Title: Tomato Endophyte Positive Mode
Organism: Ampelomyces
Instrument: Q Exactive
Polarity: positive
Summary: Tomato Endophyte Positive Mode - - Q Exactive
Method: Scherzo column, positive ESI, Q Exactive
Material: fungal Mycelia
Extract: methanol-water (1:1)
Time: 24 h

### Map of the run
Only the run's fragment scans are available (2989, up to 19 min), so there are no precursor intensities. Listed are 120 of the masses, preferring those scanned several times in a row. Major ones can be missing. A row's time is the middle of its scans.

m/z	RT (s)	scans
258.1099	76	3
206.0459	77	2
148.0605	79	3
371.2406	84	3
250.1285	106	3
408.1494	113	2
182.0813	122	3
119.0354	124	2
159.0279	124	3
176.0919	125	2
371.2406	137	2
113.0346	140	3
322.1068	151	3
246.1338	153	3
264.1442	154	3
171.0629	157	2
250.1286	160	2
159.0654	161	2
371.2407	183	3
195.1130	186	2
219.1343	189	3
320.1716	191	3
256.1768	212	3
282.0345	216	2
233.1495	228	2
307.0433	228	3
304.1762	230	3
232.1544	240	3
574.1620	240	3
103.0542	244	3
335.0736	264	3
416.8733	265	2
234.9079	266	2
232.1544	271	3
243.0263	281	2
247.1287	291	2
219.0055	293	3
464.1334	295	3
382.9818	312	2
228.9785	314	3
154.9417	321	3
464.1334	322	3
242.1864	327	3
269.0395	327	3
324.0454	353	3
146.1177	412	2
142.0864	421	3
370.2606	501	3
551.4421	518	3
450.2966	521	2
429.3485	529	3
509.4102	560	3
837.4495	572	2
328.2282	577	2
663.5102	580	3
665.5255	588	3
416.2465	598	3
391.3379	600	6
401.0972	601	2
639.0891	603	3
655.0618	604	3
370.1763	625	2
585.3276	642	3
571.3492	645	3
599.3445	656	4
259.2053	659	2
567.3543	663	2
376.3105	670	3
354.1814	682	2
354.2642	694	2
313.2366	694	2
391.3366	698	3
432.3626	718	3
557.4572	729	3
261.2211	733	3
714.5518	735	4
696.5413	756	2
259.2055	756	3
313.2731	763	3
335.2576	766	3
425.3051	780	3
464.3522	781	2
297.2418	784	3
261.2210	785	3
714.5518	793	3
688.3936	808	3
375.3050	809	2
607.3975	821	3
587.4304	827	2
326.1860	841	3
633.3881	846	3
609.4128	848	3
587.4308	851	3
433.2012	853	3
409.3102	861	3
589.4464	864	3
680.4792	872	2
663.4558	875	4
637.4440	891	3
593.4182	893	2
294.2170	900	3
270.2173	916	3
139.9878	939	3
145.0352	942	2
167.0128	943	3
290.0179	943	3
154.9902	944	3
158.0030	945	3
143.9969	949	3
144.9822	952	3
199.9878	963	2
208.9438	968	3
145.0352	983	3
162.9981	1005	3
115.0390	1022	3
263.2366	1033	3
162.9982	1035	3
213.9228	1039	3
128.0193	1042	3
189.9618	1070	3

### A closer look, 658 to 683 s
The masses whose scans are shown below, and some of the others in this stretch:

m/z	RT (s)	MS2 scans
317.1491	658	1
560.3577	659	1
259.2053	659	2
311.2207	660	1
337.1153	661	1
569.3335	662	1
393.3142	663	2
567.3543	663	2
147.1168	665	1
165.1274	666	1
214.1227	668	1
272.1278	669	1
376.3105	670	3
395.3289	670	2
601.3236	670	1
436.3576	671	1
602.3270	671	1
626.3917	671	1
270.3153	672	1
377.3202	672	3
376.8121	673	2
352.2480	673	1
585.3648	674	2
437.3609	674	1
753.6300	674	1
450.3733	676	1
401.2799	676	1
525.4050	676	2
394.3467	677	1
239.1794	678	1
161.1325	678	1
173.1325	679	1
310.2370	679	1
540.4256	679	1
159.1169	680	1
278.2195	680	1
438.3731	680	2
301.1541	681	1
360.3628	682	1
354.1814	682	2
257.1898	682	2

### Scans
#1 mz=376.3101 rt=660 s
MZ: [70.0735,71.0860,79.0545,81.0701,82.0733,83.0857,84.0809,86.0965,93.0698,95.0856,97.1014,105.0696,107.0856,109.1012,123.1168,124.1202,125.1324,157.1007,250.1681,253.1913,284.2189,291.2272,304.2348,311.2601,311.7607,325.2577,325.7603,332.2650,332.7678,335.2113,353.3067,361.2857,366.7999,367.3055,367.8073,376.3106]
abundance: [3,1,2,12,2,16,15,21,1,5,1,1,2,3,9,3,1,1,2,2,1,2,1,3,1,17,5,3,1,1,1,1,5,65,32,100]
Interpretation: Small ions: 123.1168 C9H15+, 95.0856 C7H11+, 86.0965 C5H12N+, 84.0809 C5H10N+, 83.0857 C6H11+, 81.0701 C6H9+. Formula: undetermined. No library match.

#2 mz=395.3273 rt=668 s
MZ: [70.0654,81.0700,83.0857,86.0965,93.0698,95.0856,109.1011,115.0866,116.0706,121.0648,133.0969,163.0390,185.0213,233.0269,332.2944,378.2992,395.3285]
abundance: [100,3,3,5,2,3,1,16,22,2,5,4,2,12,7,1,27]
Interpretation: Likely formula C23H42N2O3 ([M+H]+, ion C23H43N2O3+). Likely class: Carboxylic acids and derivatives.
Peaks: 395.3285 precursor | 332.2944 C22H38NO+ | 163.0390 C9H7O3+ | 133.0969 C5H13N2O2+ | 116.0706 C5H10NO2+ | 115.0866 C5H11N2O+ | 86.0965 C5H12N+ | 70.0654 C4H8N+

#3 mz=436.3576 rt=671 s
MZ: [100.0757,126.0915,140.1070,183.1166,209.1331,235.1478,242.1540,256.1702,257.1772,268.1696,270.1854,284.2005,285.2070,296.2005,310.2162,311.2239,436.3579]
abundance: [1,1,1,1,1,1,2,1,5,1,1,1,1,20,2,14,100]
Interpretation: Tentative composition C30H46NO+.
Candidates for C30H45NO [M+H]+, with the chance of each: C=C(CCC(C)C1CCN=C2C3=C(CCC21C)C1(C)C=CC(=O)C(C)(C)C1CC3)C(C)C (in silico): 0.10 | other: 0.90
Peaks: 436.3579 precursor | 311.2239 C21H29NO+• | 310.2162 C21H28NO+ | 296.2005 C20H26NO+ | 284.2005 C19H26NO+ | 257.1772 C17H23NO+• | 256.1702 C17H22NO+ | 242.1540 C16H20NO+ | 235.1478 C18H19+ | 209.1331 C16H17+ | 140.1070 C8H14NO+ | 100.0757 C5H10NO+

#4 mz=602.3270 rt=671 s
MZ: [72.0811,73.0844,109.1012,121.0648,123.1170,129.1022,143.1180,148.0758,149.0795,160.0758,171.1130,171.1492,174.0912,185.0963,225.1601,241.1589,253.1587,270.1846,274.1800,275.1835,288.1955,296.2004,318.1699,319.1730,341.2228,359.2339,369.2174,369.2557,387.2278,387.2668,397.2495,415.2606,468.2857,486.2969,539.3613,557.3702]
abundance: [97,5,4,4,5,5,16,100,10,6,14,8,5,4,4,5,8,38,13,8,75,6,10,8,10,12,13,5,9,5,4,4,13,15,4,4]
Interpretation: Small ions: 171.1492 C9H19N2O+, 171.1130 C8H15N2O2+, 143.1180 C7H15N2O+, 72.0811 C4H10N+. Formula: undetermined. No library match.

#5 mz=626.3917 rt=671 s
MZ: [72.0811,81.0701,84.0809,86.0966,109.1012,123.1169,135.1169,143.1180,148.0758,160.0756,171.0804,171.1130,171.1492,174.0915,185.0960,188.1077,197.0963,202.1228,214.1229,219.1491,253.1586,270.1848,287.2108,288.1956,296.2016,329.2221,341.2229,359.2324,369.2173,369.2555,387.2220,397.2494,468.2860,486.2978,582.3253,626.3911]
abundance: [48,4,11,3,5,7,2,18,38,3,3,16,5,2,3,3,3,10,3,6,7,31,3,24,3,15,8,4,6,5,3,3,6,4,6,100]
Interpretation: Small ions: 171.1492 C9H19N2O+, 171.1130 C8H15N2O2+, 143.1180 C7H15N2O+, 135.1169 C10H15+, 123.1169 C9H15+, 109.1012 C8H13+, 86.0966 C5H12N+, 84.0809 C5H10N+, 81.0701 C6H9+, 72.0811 C4H10N+. Formula: undetermined. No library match.

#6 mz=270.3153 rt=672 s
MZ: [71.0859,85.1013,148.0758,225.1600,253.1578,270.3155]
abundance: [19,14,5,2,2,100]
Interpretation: Ion formula C18H40N+; adduct and structure open. Likely class: Organonitrogen compounds.
Peaks: 270.3155 precursor | 85.1013 C6H13+ | 71.0859 C5H11+

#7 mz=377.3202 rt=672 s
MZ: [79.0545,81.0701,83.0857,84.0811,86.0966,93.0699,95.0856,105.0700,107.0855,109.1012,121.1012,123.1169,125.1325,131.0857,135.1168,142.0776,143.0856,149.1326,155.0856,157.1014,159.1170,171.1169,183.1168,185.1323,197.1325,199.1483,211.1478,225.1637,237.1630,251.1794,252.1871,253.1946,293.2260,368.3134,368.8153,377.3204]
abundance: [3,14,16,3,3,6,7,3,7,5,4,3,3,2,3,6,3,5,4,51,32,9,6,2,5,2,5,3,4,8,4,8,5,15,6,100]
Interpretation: Ion formula C28H41+; adduct and structure open.
Candidates for C28H44O2 [M+H-2H2O]+, with the chance of each: CC1=C(C=CC2=CCCC3(C)C2CCC3C(C)C=CC(C)C(C)C)CC(O)CC1O: 0.06 | CC(C)C(C)C=CC(C)C1CCC2C3=C(CCC21C)C1(C)CCC(O)CC1(O)C=C3 (in silico): 0.05 | other: 0.89
Peaks: 377.3204 precursor | 293.2260 C22H29+ | 253.1946 C19H25+ | 251.1794 C19H23+ | 237.1630 C18H21+ | 225.1637 C17H21+ | 211.1478 C16H19+ | 199.1483 C15H19+ | 197.1325 C15H17+ | 185.1323 C14H17+ | 183.1168 C14H15+ | 171.1169 C13H15+ | 159.1170 C12H15+ | 157.1014 C12H13+ | 155.0856 C12H11+ | 149.1326 C11H17+ | 143.0856 C11H11+ | 142.0776 C11H10+• | 135.1168 C10H15+ | 131.0857 C10H11+ | 125.1325 C9H17+ | 123.1169 C9H15+ | 121.1012 C9H13+ | 109.1012 C8H13+ | 107.0855 C8H11+ | 105.0700 C8H9+ | 95.0856 C7H11+ | 93.0699 C7H9+ | 83.0857 C6H11+ | 81.0701 C6H9+ | 79.0545 C6H7+

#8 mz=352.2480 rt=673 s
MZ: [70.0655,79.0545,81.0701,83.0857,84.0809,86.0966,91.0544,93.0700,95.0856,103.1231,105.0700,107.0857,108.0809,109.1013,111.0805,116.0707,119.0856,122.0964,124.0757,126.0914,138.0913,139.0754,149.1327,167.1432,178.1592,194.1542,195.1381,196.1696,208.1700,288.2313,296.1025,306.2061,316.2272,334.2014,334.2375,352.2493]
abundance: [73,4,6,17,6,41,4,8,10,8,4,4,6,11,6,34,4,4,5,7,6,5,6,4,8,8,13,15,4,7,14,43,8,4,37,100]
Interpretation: Ion formula C20H34NO4+; adduct and structure open.
Peaks: 352.2493 precursor | 334.2375 C20H32NO3+ | 316.2272 C20H30NO2+ | 306.2061 C18H28NO3+ | 288.2313 C19H30NO+ | 208.1700 C13H22NO+ | 196.1696 C12H22NO+ | 195.1381 C12H19O2+ | 194.1542 C12H20NO+ | 178.1592 C12H20N+ | 167.1432 C11H19O+ | 149.1327 C11H17+ | 139.0754 C8H11O2+ | 138.0913 C8H12NO+ | 126.0914 C7H12NO+ | 124.0757 C7H10NO+ | 122.0964 C8H12N+ | 119.0856 C9H11+ | 116.0707 C5H10NO2+ | 111.0805 C7H11O+ | 109.1013 C8H13+ | 108.0809 C7H10N+ | 107.0857 C8H11+ | 105.0700 C8H9+ | 95.0856 C7H11+ | 93.0700 C7H9+ | 91.0544 C7H7+ | 86.0966 C5H12N+ | 84.0809 C5H10N+ | 83.0857 C6H11+ | 81.0701 C6H9+ | 79.0545 C6H7+ | 70.0655 C4H8N+

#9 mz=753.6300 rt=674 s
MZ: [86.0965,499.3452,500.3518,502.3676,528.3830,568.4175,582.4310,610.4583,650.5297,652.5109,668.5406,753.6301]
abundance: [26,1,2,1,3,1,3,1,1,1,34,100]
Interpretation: Small ions: 86.0965 C5H12N+. Tentative formulas, best first: C51H81N2O2+, score 0.14. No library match.

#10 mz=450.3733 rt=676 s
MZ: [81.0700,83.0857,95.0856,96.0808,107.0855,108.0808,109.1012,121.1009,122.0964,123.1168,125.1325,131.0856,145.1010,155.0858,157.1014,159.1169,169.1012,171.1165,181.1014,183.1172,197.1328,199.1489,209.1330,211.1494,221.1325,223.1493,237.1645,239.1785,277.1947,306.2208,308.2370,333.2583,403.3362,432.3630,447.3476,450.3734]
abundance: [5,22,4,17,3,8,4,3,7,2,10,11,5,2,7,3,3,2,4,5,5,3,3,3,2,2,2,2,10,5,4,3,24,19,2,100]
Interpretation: Tentative composition C31H48NO+.
Peaks: 450.3734 precursor | 432.3630 C31H46N+ | 403.3362 C30H43+ | 333.2583 C25H33+ | 308.2370 C22H30N+ | 306.2208 C22H28N+ | 277.1947 C21H25+ | 239.1785 C18H23+ | 237.1645 C18H21+ | 223.1493 C17H19+ | 221.1325 C17H17+ | 209.1330 C16H17+ | 199.1489 C15H19+ | 197.1328 C15H17+ | 183.1172 C14H15+ | 181.1014 C14H13+ | 171.1165 C13H15+ | 169.1012 C13H13+ | 159.1169 C12H15+ | 157.1014 C12H13+ | 155.0858 C12H11+ | 145.1010 C11H13+ | 131.0856 C10H11+ | 125.1325 C9H17+ | 123.1168 C9H15+ | 122.0964 C8H12N+ | 121.1009 C9H13+ | 109.1012 C8H13+ | 108.0808 C7H10N+ | 107.0855 C8H11+ | 96.0808 C6H10N+ | 95.0856 C7H11+ | 83.0857 C6H11+ | 81.0700 C6H9+

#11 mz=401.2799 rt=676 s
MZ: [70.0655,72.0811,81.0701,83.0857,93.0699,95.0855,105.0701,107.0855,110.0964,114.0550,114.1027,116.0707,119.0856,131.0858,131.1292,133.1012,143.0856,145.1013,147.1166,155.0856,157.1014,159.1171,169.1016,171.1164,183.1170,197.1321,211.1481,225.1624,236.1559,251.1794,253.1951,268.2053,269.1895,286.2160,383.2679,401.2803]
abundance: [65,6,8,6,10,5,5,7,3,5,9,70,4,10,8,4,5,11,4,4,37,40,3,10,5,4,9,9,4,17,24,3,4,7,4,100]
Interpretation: Tentative composition C24H37N2O3+.
Candidates for C24H36N2O3 [M+H]+, with the chance of each: CCOC(=O)NN=C(C)C1=CCC2C3CC=C4CC(O)CCC4(C)C3CCC12C: 0.08 | other: 0.92
Peaks: 401.2803 precursor | 383.2679 C24H35N2O2+ | 286.2160 C19H28NO+ | 269.1895 C19H25O+ | 268.2053 C19H26N+ | 253.1951 C19H25+ | 251.1794 C19H23+ | 211.1481 C16H19+ | 197.1321 C15H17+ | 183.1170 C14H15+ | 171.1164 C13H15+ | 169.1016 C13H13+ | 159.1171 C12H15+ | 157.1014 C12H13+ | 155.0856 C12H11+ | 147.1166 C11H15+ | 145.1013 C11H13+ | 143.0856 C11H11+ | 133.1012 C10H13+ | 131.0858 C10H11+ | 119.0856 C9H11+ | 116.0707 C5H10NO2+ | 114.0550 C5H8NO2+ | 110.0964 C7H12N+ | 107.0855 C8H11+ | 105.0701 C8H9+ | 95.0855 C7H11+ | 93.0699 C7H9+ | 83.0857 C6H11+ | 81.0701 C6H9+ | 72.0811 C4H10N+ | 70.0655 C4H8N+

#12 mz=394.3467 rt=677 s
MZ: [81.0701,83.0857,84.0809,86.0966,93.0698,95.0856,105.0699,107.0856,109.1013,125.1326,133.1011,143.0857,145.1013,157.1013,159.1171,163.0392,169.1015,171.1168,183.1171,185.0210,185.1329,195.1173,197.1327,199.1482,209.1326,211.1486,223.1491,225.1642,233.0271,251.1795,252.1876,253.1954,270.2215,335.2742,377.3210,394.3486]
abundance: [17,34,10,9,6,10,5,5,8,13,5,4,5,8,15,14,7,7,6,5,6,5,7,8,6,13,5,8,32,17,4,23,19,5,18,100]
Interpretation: Ion formula C28H44N+; adduct and structure open. Likely class: Steroids and steroid derivatives.
Peaks: 394.3486 precursor | 377.3210 C28H41+ | 335.2742 C25H35+ | 270.2215 C19H28N+ | 253.1954 C19H25+ | 252.1876 C19H24+• | 251.1795 C19H23+ | 225.1642 C17H21+ | 223.1491 C17H19+ | 211.1486 C16H19+ | 209.1326 C16H17+ | 199.1482 C15H19+ | 197.1327 C15H17+ | 195.1173 C15H15+ | 185.1329 C14H17+ | 183.1171 C14H15+ | 171.1168 C13H15+ | 169.1015 C13H13+ | 159.1171 C12H15+ | 157.1013 C12H13+ | 145.1013 C11H13+ | 143.0857 C11H11+ | 133.1011 C10H13+ | 125.1326 C9H17+ | 109.1013 C8H13+ | 107.0856 C8H11+ | 105.0699 C8H9+ | 95.0856 C7H11+ | 93.0698 C7H9+ | 86.0966 C5H12N+ | 84.0809 C5H10N+ | 83.0857 C6H11+ | 81.0701 C6H9+

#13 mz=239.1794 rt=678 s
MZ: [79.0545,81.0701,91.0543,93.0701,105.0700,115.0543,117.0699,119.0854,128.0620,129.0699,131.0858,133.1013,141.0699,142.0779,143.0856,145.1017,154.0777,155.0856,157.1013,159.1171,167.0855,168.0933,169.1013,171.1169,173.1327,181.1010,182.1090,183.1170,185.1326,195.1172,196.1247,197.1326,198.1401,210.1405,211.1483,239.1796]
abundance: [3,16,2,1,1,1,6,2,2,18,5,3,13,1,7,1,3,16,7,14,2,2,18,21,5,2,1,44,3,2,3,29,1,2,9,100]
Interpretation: Ion formula C18H23+; adduct and structure open.
Peaks: 239.1796 precursor | 211.1483 C16H19+ | 197.1326 C15H17+ | 195.1172 C15H15+ | 185.1326 C14H17+ | 183.1170 C14H15+ | 181.1010 C14H13+ | 173.1327 C13H17+ | 171.1169 C13H15+ | 169.1013 C13H13+ | 167.0855 C13H11+ | 159.1171 C12H15+ | 157.1013 C12H13+ | 155.0856 C12H11+ | 143.0856 C11H11+ | 141.0699 C11H9+ | 133.1013 C10H13+ | 131.0858 C10H11+ | 129.0699 C10H9+ | 119.0854 C9H11+ | 117.0699 C9H9+ | 91.0543 C7H7+ | 81.0701 C6H9+ | 79.0545 C6H7+

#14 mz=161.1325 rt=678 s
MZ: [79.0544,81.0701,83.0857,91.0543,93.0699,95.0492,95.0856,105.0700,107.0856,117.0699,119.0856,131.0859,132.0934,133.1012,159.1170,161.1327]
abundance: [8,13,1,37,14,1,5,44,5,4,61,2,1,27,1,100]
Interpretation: Ion formula C12H17+; adduct and structure open.
Peaks: 161.1327 precursor | 133.1012 C10H13+ | 119.0856 C9H11+ | 117.0699 C9H9+ | 107.0856 C8H11+ | 105.0700 C8H9+ | 95.0856 C7H11+ | 93.0699 C7H9+ | 91.0543 C7H7+ | 81.0701 C6H9+ | 79.0544 C6H7+

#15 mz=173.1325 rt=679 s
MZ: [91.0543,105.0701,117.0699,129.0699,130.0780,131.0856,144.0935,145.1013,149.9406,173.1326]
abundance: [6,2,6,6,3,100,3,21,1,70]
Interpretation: Ion formula C13H17+; adduct and structure open.
Peaks: 173.1326 precursor | 145.1013 C11H13+ | 131.0856 C10H11+ | 129.0699 C10H9+ | 117.0699 C9H9+ | 91.0543 C7H7+

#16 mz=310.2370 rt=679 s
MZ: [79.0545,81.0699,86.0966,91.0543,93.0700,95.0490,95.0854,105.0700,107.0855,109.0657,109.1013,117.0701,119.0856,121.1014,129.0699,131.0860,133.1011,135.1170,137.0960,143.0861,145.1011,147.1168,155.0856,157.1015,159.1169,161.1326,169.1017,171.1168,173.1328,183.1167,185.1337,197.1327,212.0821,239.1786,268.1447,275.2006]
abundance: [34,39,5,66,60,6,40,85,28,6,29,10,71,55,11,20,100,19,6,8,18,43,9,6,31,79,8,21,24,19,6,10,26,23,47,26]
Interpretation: Ion formula C18H32NO3+; adduct and structure open.
Peaks: 275.2006 C18H27O2+ | 239.1786 C18H23+ | 197.1327 C15H17+ | 169.1017 C13H13+ | 161.1326 C12H17+ | 159.1169 C12H15+ | 157.1015 C12H13+ | 155.0856 C12H11+ | 147.1168 C11H15+ | 145.1011 C11H13+ | 143.0861 C11H11+ | 137.0960 C9H13O+ | 135.1170 C10H15+ | 133.1011 C10H13+ | 131.0860 C10H11+ | 129.0699 C10H9+ | 121.1014 C9H13+ | 119.0856 C9H11+ | 117.0701 C9H9+ | 109.1013 C8H13+ | 109.0657 C7H9O+ | 107.0855 C8H11+ | 105.0700 C8H9+ | 95.0854 C7H11+ | 95.0490 C6H7O+ | 93.0700 C7H9+ | 91.0543 C7H7+ | 81.0699 C6H9+ | 79.0545 C6H7+

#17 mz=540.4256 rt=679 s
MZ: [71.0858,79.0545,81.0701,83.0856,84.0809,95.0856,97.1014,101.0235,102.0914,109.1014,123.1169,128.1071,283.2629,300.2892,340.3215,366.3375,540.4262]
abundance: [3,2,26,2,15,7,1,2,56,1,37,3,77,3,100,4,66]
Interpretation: Ion formula C31H58NO6+; adduct and structure open. Likely class: Fatty Acyls.
Peaks: 540.4262 precursor | 366.3375 C23H44NO2+ | 340.3215 C21H42NO2+ | 283.2629 C18H35O2+ | 123.1169 C9H15+ | 102.0914 C5H12NO+ | 95.0856 C7H11+ | 84.0809 C5H10N+ | 81.0701 C6H9+

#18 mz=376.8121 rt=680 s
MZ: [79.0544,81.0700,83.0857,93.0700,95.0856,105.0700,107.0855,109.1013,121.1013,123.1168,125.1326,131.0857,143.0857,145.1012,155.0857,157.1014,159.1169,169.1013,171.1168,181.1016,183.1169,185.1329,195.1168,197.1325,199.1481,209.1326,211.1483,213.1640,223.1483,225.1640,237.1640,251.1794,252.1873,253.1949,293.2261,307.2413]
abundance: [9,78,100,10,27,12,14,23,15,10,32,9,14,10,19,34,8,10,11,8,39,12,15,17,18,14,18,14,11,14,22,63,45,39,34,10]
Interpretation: Small ions: 171.1168 C13H15+, 169.1013 C13H13+, 159.1169 C12H15+, 157.1014 C12H13+, 155.0857 C12H11+, 145.1012 C11H13+, 143.0857 C11H11+, 131.0857 C10H11+, 125.1326 C9H17+, 123.1168 C9H15+, 121.1013 C9H13+, 109.1013 C8H13+, 107.0855 C8H11+, 105.0700 C8H9+, 95.0856 C7H11+, 93.0700 C7H9+, 83.0857 C6H11+, 81.0700 C6H9+, 79.0544 C6H7+. Formula: undetermined. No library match.

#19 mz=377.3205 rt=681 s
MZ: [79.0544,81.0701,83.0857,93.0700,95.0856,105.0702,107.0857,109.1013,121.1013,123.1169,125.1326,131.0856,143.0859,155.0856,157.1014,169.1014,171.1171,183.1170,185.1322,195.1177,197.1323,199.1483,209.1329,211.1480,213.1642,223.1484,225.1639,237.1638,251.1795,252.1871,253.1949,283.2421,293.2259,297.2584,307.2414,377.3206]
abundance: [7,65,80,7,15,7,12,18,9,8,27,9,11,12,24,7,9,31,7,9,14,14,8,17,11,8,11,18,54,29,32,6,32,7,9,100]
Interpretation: Ion formula C28H41+; adduct and structure open. Likely class: Steroids and steroid derivatives.
Candidates, with the chance of each: CC(C)C(C)C=CC(C)C1CCC2C3=CC=C4C=CCCC4(C)C3=CCC21C as [M+H]+: 0.10 | 1alpha-hydroxyvitamin D2, C=C1C(=CC=C2CCCC3(C)C2CCC3C(C)C=CC(C)C(C)C)CC(O)CC1O as [M+H-2H2O]+: 0.03 | other: 0.87
Peaks: 377.3206 precursor | 307.2414 C23H31+ | 297.2584 C22H33+ | 293.2259 C22H29+ | 283.2421 C21H31+ | 253.1949 C19H25+ | 252.1871 C19H24+• | 251.1795 C19H23+ | 237.1638 C18H21+ | 225.1639 C17H21+ | 223.1484 C17H19+ | 213.1642 C16H21+ | 211.1480 C16H19+ | 209.1329 C16H17+ | 199.1483 C15H19+ | 197.1323 C15H17+ | 195.1177 C15H15+ | 185.1322 C14H17+ | 183.1170 C14H15+ | 171.1171 C13H15+ | 169.1014 C13H13+ | 157.1014 C12H13+ | 155.0856 C12H11+ | 143.0859 C11H11+ | 131.0856 C10H11+ | 125.1326 C9H17+ | 123.1169 C9H15+ | 121.1013 C9H13+ | 109.1013 C8H13+ | 107.0857 C8H11+ | 105.0702 C8H9+ | 95.0856 C7H11+ | 93.0700 C7H9+ | 83.0857 C6H11+ | 81.0701 C6H9+ | 79.0544 C6H7+

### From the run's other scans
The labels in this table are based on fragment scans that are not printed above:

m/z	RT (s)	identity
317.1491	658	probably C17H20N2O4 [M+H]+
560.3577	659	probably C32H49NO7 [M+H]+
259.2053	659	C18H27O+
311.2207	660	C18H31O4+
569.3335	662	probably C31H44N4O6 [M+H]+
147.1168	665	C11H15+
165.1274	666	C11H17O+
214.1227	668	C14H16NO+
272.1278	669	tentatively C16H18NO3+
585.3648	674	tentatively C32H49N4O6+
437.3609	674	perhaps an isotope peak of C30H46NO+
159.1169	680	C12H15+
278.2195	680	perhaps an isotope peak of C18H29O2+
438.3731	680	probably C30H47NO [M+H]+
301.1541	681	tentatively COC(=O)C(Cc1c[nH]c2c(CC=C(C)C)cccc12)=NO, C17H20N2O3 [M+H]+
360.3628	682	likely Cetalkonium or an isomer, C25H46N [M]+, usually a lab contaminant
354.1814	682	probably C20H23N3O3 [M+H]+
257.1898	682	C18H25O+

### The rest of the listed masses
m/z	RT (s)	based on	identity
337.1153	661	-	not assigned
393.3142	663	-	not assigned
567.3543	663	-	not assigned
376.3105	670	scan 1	not assigned
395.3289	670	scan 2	probably C23H42N2O3 [M+H]+
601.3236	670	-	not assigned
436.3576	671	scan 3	tentatively C30H46NO+
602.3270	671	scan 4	not assigned
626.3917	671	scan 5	not assigned
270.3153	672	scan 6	C18H40N+
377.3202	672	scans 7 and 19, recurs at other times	C28H41+ (perhaps background, or a peak's tail)
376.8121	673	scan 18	not assigned
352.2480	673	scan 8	C20H34NO4+
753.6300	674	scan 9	not assigned
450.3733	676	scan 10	tentatively C31H48NO+
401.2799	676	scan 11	tentatively C24H37N2O3+
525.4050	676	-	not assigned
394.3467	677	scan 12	C28H44N+
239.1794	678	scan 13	C18H23+
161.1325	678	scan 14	C12H17+
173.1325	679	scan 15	C13H17+
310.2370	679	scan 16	C18H32NO3+
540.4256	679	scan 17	C31H58NO6+